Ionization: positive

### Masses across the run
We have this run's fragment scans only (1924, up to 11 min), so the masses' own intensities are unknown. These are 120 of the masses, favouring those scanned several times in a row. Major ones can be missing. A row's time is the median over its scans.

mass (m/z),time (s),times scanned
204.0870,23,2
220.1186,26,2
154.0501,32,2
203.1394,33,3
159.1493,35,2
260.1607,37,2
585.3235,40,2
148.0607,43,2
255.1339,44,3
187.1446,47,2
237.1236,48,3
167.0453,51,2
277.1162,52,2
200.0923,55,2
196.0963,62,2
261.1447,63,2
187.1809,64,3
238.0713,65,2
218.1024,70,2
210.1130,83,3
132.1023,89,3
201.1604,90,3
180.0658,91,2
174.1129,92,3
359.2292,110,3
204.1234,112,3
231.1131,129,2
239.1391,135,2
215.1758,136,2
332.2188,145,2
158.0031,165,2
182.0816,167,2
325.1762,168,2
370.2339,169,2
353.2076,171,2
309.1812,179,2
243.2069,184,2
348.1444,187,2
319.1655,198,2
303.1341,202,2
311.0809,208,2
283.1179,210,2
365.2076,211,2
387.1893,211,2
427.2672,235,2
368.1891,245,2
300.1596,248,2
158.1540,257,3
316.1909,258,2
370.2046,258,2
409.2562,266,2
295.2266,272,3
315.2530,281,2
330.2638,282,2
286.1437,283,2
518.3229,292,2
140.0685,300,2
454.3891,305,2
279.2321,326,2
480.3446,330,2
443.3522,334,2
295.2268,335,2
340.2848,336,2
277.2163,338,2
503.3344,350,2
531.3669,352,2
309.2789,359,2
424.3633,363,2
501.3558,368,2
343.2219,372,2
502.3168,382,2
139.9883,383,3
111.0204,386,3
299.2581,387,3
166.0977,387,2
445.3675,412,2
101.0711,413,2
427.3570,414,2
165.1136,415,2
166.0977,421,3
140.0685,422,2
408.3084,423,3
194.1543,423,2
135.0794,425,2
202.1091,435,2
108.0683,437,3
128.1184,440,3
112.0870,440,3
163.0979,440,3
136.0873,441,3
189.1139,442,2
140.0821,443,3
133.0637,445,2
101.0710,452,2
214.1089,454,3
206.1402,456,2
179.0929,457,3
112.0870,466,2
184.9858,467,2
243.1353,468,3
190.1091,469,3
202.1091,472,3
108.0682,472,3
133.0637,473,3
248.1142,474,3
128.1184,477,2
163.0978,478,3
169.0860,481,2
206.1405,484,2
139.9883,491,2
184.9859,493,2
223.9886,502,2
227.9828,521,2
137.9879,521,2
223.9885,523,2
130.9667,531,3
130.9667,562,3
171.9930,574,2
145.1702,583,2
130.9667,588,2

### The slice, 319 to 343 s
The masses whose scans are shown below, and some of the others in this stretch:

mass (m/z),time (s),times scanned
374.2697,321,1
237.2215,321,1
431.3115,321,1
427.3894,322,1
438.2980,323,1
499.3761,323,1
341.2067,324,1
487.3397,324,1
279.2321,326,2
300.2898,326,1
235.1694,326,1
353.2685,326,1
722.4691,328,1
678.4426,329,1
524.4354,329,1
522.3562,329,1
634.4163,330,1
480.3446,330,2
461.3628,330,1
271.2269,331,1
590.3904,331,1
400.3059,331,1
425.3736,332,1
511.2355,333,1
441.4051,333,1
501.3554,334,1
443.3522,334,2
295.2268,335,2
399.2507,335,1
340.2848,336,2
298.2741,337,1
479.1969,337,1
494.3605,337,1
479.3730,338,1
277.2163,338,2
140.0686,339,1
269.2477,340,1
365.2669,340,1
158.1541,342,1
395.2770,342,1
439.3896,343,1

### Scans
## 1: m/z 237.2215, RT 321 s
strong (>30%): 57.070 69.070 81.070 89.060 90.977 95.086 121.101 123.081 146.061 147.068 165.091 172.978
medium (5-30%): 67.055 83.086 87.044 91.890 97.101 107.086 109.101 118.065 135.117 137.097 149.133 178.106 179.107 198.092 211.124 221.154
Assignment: Ion formula C16H29O+; adduct and structure open. Much of the strong signal is not assigned to this ion.

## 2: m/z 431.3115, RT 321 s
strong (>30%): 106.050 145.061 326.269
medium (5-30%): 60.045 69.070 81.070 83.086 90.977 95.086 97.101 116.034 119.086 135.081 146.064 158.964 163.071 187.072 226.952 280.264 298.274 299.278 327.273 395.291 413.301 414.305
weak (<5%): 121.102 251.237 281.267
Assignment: C22H43N2O6+; most likely C22H42N2O6 as [M+H]+. No structure assigned. Likely class: Carboxylic acids and derivatives.
Peak assignments:
- m/z 60.045 C2H6NO+
- m/z 69.070 C5H9+
- m/z 81.070 C6H9+
- m/z 83.086 C6H11+
- m/z 95.086 C7H11+
- m/z 97.101 C7H13+
- m/z 106.050 C3H8NO3+
- m/z 116.034 C4H6NO3+
- m/z 119.086 C9H11+
- m/z 121.102 C9H13+
- m/z 135.081 C9H11O+
- m/z 145.061 C5H9N2O3+
- m/z 163.071 C5H11N2O4+
- m/z 187.072 C7H11N2O4+
- m/z 251.237 C17H31O+
- m/z 280.264 C18H34NO+
- m/z 298.274 C18H36NO2+
- m/z 326.269 C19H36NO3+
- m/z 395.291 C22H39N2O4+ loss of 2 H2O
- m/z 413.301 C22H41N2O5+ loss of H2O

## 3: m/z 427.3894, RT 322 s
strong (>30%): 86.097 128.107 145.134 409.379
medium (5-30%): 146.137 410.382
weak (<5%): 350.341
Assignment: C25H51N2O3+; most likely C25H50N2O3 as [M+H]+. No structure assigned.
Peak assignments:
- m/z 86.097 C5H12N+
- m/z 128.107 C7H14NO+
- m/z 145.134 C7H17N2O+
- m/z 350.341 C23H44NO+ loss of C2H7NO2
- m/z 409.379 C25H49N2O2+ loss of H2O
Chance of each structure for C25H50N2O3 [M+H]+:
- 13% CCCCCCC(O)CCCCCCCCCCC(=O)NCCCCCNC(C)=O (in silico)
- 87% something else

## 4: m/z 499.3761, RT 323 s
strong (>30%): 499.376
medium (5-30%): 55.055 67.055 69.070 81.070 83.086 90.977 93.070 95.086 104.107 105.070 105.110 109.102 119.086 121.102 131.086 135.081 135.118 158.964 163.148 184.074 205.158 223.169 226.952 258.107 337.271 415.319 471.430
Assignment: Low-mass fragments fit 163.148 C12H19+, 135.118 C10H15+, 135.081 C9H11O+, 131.086 C10H11+, 121.102 C9H13+, 119.086 C9H11+, 109.102 C8H13+, 105.070 C8H9+, 104.107 C5H14NO+, 95.086 C7H11+, 93.070 C7H9+, 83.086 C6H11+, 81.070 C6H9+, 69.070 C5H9+, 67.055 C5H7+, 55.055 C4H7+.

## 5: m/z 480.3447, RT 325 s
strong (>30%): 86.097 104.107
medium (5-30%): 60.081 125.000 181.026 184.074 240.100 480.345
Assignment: Ion formula C24H51NO6P+; adduct and structure open. Likely class: Glycerophospholipids.
Peak assignments:
- m/z 60.081 C3H10N+
- m/z 86.097 C5H12N+
- m/z 104.107 C5H14NO+
- m/z 125.000 C2H6O4P+
- m/z 181.026 C5H10O5P+
- m/z 184.074 C5H15NO4P+
- m/z 240.100 C8H19NO5P+
- m/z 480.345 precursor

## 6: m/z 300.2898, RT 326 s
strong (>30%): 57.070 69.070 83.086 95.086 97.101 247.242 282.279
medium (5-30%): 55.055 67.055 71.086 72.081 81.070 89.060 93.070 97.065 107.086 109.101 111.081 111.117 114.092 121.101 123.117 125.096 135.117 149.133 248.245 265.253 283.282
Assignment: Ion formula C18H38NO2+; adduct and structure open. Likely class: Fatty Acyls.
Peak assignments:
- m/z 55.055 C4H7+
- m/z 57.070 C4H9+
- m/z 67.055 C5H7+
- m/z 69.070 C5H9+
- m/z 71.086 C5H11+
- m/z 72.081 C4H10N+
- m/z 81.070 C6H9+
- m/z 83.086 C6H11+
- m/z 93.070 C7H9+
- m/z 95.086 C7H11+
- m/z 97.065 C6H9O+
- m/z 97.101 C7H13+
- m/z 107.086 C8H11+
- m/z 109.101 C8H13+
- m/z 111.081 C7H11O+
- m/z 111.117 C8H15+
- m/z 114.092 C6H12NO+
- m/z 121.101 C9H13+
- m/z 123.117 C9H15+
- m/z 125.096 C8H13O+
- m/z 135.117 C10H15+
- m/z 149.133 C11H17+
- m/z 247.242 C18H31+ loss of 2 H2O + NH3
- m/z 265.253 C18H33O+ loss of H2O + NH3
- m/z 282.279 C18H36NO+ loss of H2O

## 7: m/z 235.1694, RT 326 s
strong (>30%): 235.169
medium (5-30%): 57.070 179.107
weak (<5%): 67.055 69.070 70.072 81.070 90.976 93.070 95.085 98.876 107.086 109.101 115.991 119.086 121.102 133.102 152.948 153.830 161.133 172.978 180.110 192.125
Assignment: C15H23O2+; most likely C15H22O2 as [M+H]+. No structure assigned.
Peak assignments:
- m/z 57.070 C4H9+
- m/z 67.055 C5H7+
- m/z 69.070 C5H9+
- m/z 81.070 C6H9+
- m/z 93.070 C7H9+
- m/z 95.085 C7H11+
- m/z 107.086 C8H11+
- m/z 109.101 C8H13+
- m/z 119.086 C9H11+
- m/z 121.102 C9H13+
- m/z 133.102 C10H13+
- m/z 161.133 C12H17+ loss of C3H6O2
- m/z 179.107 C11H15O2+ loss of C4H8
- m/z 235.169 precursor
Chance of each structure for C15H22O2 [M+H]+:
- 44% 3,5-Ditert-butyl-4-hydroxybenzaldehyde, CC(C)(C)c1cc(C=O)cc(C(C)(C)C)c1O
- 12% 3,5-Di-tert-butylsalicylaldehyde, CC(C)(C)c1cc(C=O)c(O)c(C(C)(C)C)c1
- 9% 3,5-Di-tert-butylbenzoic acid, CC(C)(C)c1cc(C(=O)O)cc(C(C)(C)C)c1
- 35% something else

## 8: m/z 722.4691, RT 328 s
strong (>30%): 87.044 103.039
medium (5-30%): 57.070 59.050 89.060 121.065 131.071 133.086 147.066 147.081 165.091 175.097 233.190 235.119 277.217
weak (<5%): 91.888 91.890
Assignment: C36H68NO13+; most likely C36H64O13 as [M+NH4]+. No structure assigned.
Peak assignments:
- m/z 57.070 C4H9+
- m/z 59.050 C3H7O+
- m/z 87.044 C4H7O2+
- m/z 89.060 C4H9O2+
- m/z 103.039 C4H7O3+
- m/z 121.065 C8H9O+
- m/z 131.071 C6H11O3+
- m/z 133.086 C6H13O3+
- m/z 147.066 C6H11O4+
- m/z 147.081 C10H11O+
- m/z 165.091 C10H13O2+
- m/z 175.097 C8H15O4+
- m/z 233.190 C16H25O+
- m/z 235.119 C10H19O6+
- m/z 277.217 C18H29O2+
Chance of each structure for C36H64O13 [M+NH4]+:
- 49% CC(C)(C)CC(C)(C)c1ccc(OCCOCCOCCOCCOCCOCCOCCOCCOCCOCCOCC(=O)O)cc1
- 27% CCCCCCCCc1ccc(OCCOCCOCCOCCOCCOCCOCCOCCOCCOCCOCC(=O)O)cc1
- 24% something else

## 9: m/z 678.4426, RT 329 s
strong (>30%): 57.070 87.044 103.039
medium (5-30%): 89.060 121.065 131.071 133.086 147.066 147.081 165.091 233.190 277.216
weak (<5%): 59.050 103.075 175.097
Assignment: C34H64NO12+; most likely C34H60O12 as [M+NH4]+. No structure assigned.
Peak assignments:
- m/z 57.070 C4H9+
- m/z 59.050 C3H7O+
- m/z 87.044 C4H7O2+
- m/z 89.060 C4H9O2+
- m/z 103.039 C4H7O3+
- m/z 103.075 C5H11O2+
- m/z 121.065 C8H9O+
- m/z 131.071 C6H11O3+
- m/z 133.086 C6H13O3+
- m/z 147.066 C6H11O4+
- m/z 147.081 C10H11O+
- m/z 165.091 C10H13O2+
- m/z 175.097 C8H15O4+
- m/z 233.190 C16H25O+
- m/z 277.216 C18H29O2+
Chance of each structure for C34H60O12 [M+NH4]+:
- 13% CC(C)(C)CC(C)(C)c1ccc(OCCOCCOCCOCCOCCOCCOCCOCCOCCOCC(=O)O)cc1 (in silico)
- 9% CCCCCCCCc1ccc(OCCOCCOCCOCCOCCOCCOCCOCCOCCOCC(=O)O)cc1
- 78% something else

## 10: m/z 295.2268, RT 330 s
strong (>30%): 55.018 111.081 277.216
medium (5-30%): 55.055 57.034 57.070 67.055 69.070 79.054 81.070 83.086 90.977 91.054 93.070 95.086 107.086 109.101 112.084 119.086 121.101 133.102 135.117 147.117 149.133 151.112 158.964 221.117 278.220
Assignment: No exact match. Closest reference: FA 18:2;O3 ([M+H-2H2O]+ 293.2111), shifted by +2.0157 (+H2). That gives C18H31O3+. The formula is firmer than the structure.
Peak assignments:
- m/z 55.018 C3H3O+
- m/z 55.055 C4H7+
- m/z 57.034 C3H5O+
- m/z 57.070 C4H9+
- m/z 67.055 C5H7+
- m/z 69.070 C5H9+
- m/z 79.054 C6H7+
- m/z 81.070 C6H9+
- m/z 83.086 C6H11+
- m/z 91.054 C7H7+
- m/z 93.070 C7H9+
- m/z 95.086 C7H11+
- m/z 107.086 C8H11+
- m/z 109.101 C8H13+
- m/z 111.081 C7H11O+
- m/z 119.086 C9H11+
- m/z 121.101 C9H13+
- m/z 133.102 C10H13+
- m/z 135.117 C10H15+
- m/z 147.117 C11H15+
- m/z 149.133 C11H17+
- m/z 151.112 C10H15O+
- m/z 277.216 C18H29O2+ loss of H2O

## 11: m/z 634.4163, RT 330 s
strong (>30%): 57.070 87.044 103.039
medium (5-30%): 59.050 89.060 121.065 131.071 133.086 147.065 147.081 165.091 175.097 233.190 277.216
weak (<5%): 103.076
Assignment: C32H60NO11+; most likely C32H56O11 as [M+NH4]+. No structure assigned. Likely class: Benzene and substituted derivatives.
Peak assignments:
- m/z 57.070 C4H9+
- m/z 59.050 C3H7O+
- m/z 87.044 C4H7O2+
- m/z 89.060 C4H9O2+
- m/z 103.039 C4H7O3+
- m/z 103.076 C5H11O2+
- m/z 121.065 C8H9O+
- m/z 131.071 C6H11O3+
- m/z 133.086 C6H13O3+
- m/z 147.065 C6H11O4+
- m/z 147.081 C10H11O+
- m/z 165.091 C10H13O2+
- m/z 175.097 C8H15O4+
- m/z 233.190 C16H25O+
- m/z 277.216 C18H29O2+
Chance of each structure for C32H56O11 [M+NH4]+:
- 9% CC(C)(C)CC(C)(C)c1ccc(OCCOCCOCCOCCOCCOCCOCCOCCOCC(=O)O)cc1 (in silico)
- 6% CCCCCCCCc1ccccc1OCCOCCOCCOCCOCCOCCOCCOCCOCC(=O)O
- 3% CCCCCCCCc1ccc(OCCOCCOCCOCCOCCOCCOCCOCCOCC(=O)O)cc1
- 82% something else

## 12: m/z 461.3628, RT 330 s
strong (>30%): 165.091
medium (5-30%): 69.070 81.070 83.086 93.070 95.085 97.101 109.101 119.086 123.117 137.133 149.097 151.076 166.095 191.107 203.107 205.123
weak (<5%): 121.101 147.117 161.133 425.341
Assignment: Ion formula C29H49O4+; adduct and structure open. Likely class: Prenol lipids.
Peak assignments:
- m/z 69.070 C5H9+
- m/z 81.070 C6H9+
- m/z 83.086 C6H11+
- m/z 93.070 C7H9+
- m/z 95.085 C7H11+
- m/z 97.101 C7H13+
- m/z 109.101 C8H13+
- m/z 119.086 C9H11+
- m/z 121.101 C9H13+
- m/z 123.117 C9H15+
- m/z 137.133 C10H17+
- m/z 147.117 C11H15+
- m/z 149.097 C10H13O+
- m/z 151.076 C9H11O2+
- m/z 161.133 C12H17+
- m/z 165.091 C10H13O2+
- m/z 191.107 C12H15O2+
- m/z 203.107 C13H15O2+
- m/z 205.123 C13H17O2+
- m/z 425.341 C29H45O2+ loss of 2 H2O

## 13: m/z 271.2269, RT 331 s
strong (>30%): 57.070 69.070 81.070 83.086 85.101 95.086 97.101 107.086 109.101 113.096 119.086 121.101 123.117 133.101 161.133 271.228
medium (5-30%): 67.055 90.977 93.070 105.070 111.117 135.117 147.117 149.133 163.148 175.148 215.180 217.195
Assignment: C16H31O3+; most likely C16H30O3 as [M+H]+. No structure assigned. Likely class: Fatty Acyls.
Peak assignments:
- m/z 57.070 C4H9+
- m/z 67.055 C5H7+
- m/z 69.070 C5H9+
- m/z 81.070 C6H9+
- m/z 83.086 C6H11+
- m/z 85.101 C6H13+
- m/z 93.070 C7H9+
- m/z 95.086 C7H11+
- m/z 97.101 C7H13+
- m/z 105.070 C8H9+
- m/z 107.086 C8H11+
- m/z 109.101 C8H13+
- m/z 111.117 C8H15+
- m/z 113.096 C7H13O+
- m/z 119.086 C9H11+
- m/z 121.101 C9H13+
- m/z 123.117 C9H15+
- m/z 133.101 C10H13+
- m/z 135.117 C10H15+
- m/z 147.117 C11H15+
- m/z 149.133 C11H17+
- m/z 175.148 C13H19+
- m/z 217.195 C16H25+ loss of 3 H2O
- m/z 271.228 precursor

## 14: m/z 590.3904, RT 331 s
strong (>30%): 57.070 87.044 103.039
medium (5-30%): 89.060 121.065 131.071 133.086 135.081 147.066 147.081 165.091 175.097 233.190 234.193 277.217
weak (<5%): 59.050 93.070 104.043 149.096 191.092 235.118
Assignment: C30H56NO10+; most likely C30H52O10 as [M+NH4]+. No structure assigned. Likely class: Benzene and substituted derivatives.
Peak assignments:
- m/z 57.070 C4H9+
- m/z 59.050 C3H7O+
- m/z 87.044 C4H7O2+
- m/z 89.060 C4H9O2+
- m/z 93.070 C7H9+
- m/z 103.039 C4H7O3+
- m/z 121.065 C8H9O+
- m/z 131.071 C6H11O3+
- m/z 133.086 C6H13O3+
- m/z 135.081 C9H11O+
- m/z 147.066 C6H11O4+
- m/z 147.081 C10H11O+
- m/z 149.096 C10H13O+
- m/z 165.091 C10H13O2+
- m/z 175.097 C8H15O4+
- m/z 191.092 C8H15O5+
- m/z 233.190 C16H25O+
- m/z 235.118 C10H19O6+
- m/z 277.217 C18H29O2+
Chance of each structure for C30H52O10 [M+NH4]+:
- 18% CC(C)(C)CC(C)(C)c1ccc(OCCOCCOCCOCCOCCOCCOCCOCC(=O)O)cc1 (in silico)
- 7% CCCCCCCCc1ccc(OCCOCCOCCOCCOCCOCCOCCOCC(=O)O)cc1
- 75% something else

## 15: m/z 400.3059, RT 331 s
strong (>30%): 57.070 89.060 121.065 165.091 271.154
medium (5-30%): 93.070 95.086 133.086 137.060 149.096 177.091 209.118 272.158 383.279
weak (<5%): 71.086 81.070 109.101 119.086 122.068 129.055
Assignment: [M+NH4]+ of C22H38O5, probably Triton X-45(n=4), CC(C)(C)CC(C)(C)c1ccc(OCCOCCOCCOCCO)cc1. Likely class: Benzene and substituted derivatives.
Peak assignments:
- m/z 57.070 C4H9+
- m/z 71.086 C5H11+
- m/z 81.070 C6H9+
- m/z 93.070 C7H9+
- m/z 95.086 C7H11+
- m/z 109.101 C8H13+
- m/z 119.086 C9H11+
- m/z 121.065 C8H9O+
- m/z 129.055 C6H9O3+
- m/z 137.060 C8H9O2+
- m/z 149.096 C10H13O+
- m/z 165.091 C10H13O2+
- m/z 177.091 C11H13O2+
- m/z 209.118 C12H17O3+
- m/z 271.154 C14H23O5+
- m/z 383.279 C22H39O5+ loss of NH3
Chance of each structure for C22H38O5 [M+NH4]+:
- 77% Triton X-45(n=4), CC(C)(C)CC(C)(C)c1ccc(OCCOCCOCCOCCO)cc1
- 23% something else

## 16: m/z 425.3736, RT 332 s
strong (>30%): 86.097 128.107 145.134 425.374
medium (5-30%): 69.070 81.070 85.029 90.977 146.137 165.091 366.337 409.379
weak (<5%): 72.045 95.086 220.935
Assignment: C25H49N2O3+; most likely C25H48N2O3 as [M+H]+. No structure assigned.
Peak assignments:
- m/z 69.070 C5H9+
- m/z 72.045 C3H6NO+
- m/z 81.070 C6H9+
- m/z 85.029 C4H5O2+
- m/z 86.097 C5H12N+
- m/z 95.086 C7H11+
- m/z 128.107 C7H14NO+
- m/z 145.134 C7H17N2O+
- m/z 165.091 C10H13O2+
- m/z 366.337 C23H44NO2+ loss of C2H5NO
- m/z 425.374 precursor

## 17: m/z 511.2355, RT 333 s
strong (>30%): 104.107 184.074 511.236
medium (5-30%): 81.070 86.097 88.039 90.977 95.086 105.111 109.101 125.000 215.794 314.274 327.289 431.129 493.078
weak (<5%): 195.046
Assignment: Low-mass fragments fit 109.101 C8H13+, 104.107 C5H14NO+, 95.086 C7H11+, 88.039 C3H6NO2+, 86.097 C5H12N+, 81.070 C6H9+.

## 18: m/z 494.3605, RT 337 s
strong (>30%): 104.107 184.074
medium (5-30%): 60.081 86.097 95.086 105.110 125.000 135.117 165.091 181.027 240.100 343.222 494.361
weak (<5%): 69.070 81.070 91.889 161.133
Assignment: Tentatively the lipid LPC O-17:1 (C25H52NO6P, [M+H]+).
Peak assignments:
- m/z 60.081 C3H10N+
- m/z 69.070 C5H9+
- m/z 81.070 C6H9+
- m/z 86.097 C5H12N+
- m/z 95.086 C7H11+
- m/z 104.107 C5H14NO+
- m/z 125.000 C2H6O4P+
- m/z 135.117 C10H15+
- m/z 161.133 C12H17+
- m/z 165.091 C10H13O2+
- m/z 181.027 C5H10O5P+
- m/z 184.074 C5H15NO4P+
- m/z 240.100 C8H19NO5P+
- m/z 494.361 precursor

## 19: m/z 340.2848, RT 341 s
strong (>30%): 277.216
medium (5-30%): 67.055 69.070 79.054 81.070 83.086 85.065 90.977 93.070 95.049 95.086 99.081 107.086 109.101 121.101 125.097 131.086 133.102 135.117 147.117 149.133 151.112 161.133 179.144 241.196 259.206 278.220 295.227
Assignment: Ion formula C20H38NO3+; adduct and structure open.
Peak assignments:
- m/z 67.055 C5H7+
- m/z 69.070 C5H9+
- m/z 79.054 C6H7+
- m/z 81.070 C6H9+
- m/z 83.086 C6H11+
- m/z 85.065 C5H9O+
- m/z 93.070 C7H9+
- m/z 95.049 C6H7O+
- m/z 95.086 C7H11+
- m/z 99.081 C6H11O+
- m/z 107.086 C8H11+
- m/z 109.101 C8H13+
- m/z 121.101 C9H13+
- m/z 125.097 C8H13O+
- m/z 131.086 C10H11+
- m/z 133.102 C10H13+
- m/z 135.117 C10H15+
- m/z 147.117 C11H15+
- m/z 149.133 C11H17+
- m/z 151.112 C10H15O+
- m/z 161.133 C12H17+
- m/z 179.144 C12H19O+
- m/z 241.196 C18H25+
- m/z 259.206 C18H27O+
- m/z 277.216 C18H29O2+
- m/z 295.227 C18H31O3+ loss of C2H7N

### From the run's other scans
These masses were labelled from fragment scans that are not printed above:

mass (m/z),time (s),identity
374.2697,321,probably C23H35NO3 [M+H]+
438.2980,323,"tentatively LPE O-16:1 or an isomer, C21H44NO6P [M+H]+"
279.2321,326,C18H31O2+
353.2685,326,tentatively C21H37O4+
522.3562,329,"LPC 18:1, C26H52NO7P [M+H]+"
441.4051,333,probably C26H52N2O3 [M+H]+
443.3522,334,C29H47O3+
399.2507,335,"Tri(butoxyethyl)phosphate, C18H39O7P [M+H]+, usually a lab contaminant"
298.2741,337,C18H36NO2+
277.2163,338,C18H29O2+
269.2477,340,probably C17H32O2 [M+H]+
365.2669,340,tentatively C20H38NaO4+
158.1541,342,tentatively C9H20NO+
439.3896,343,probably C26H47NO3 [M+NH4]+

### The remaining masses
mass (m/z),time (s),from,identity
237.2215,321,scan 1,probably C16H29O+ (the spectrum may be mixed)
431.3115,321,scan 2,probably C22H42N2O6 [M+H]+
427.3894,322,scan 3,probably C25H50N2O3 [M+H]+
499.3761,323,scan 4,no label
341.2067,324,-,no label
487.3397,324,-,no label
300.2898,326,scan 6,C18H38NO2+
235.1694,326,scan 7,probably C15H22O2 [M+H]+
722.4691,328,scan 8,probably C36H64O13 [M+NH4]+
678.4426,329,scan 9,probably C34H60O12 [M+NH4]+
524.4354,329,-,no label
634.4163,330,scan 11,probably C32H56O11 [M+NH4]+
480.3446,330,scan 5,C24H51NO6P+
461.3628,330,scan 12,C29H49O4+
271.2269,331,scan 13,probably C16H30O3 [M+H]+
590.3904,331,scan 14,probably C30H52O10 [M+NH4]+
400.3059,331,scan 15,"likely Triton X-45(n=4), C22H38O5 [M+NH4]+, usually a lab contaminant"
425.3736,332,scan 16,probably C25H48N2O3 [M+H]+
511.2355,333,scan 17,no label
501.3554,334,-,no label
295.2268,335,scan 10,C18H31O3+
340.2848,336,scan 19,C20H38NO3+
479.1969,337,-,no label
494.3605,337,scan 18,"tentatively LPC O-17:1, C25H52NO6P [M+H]+"
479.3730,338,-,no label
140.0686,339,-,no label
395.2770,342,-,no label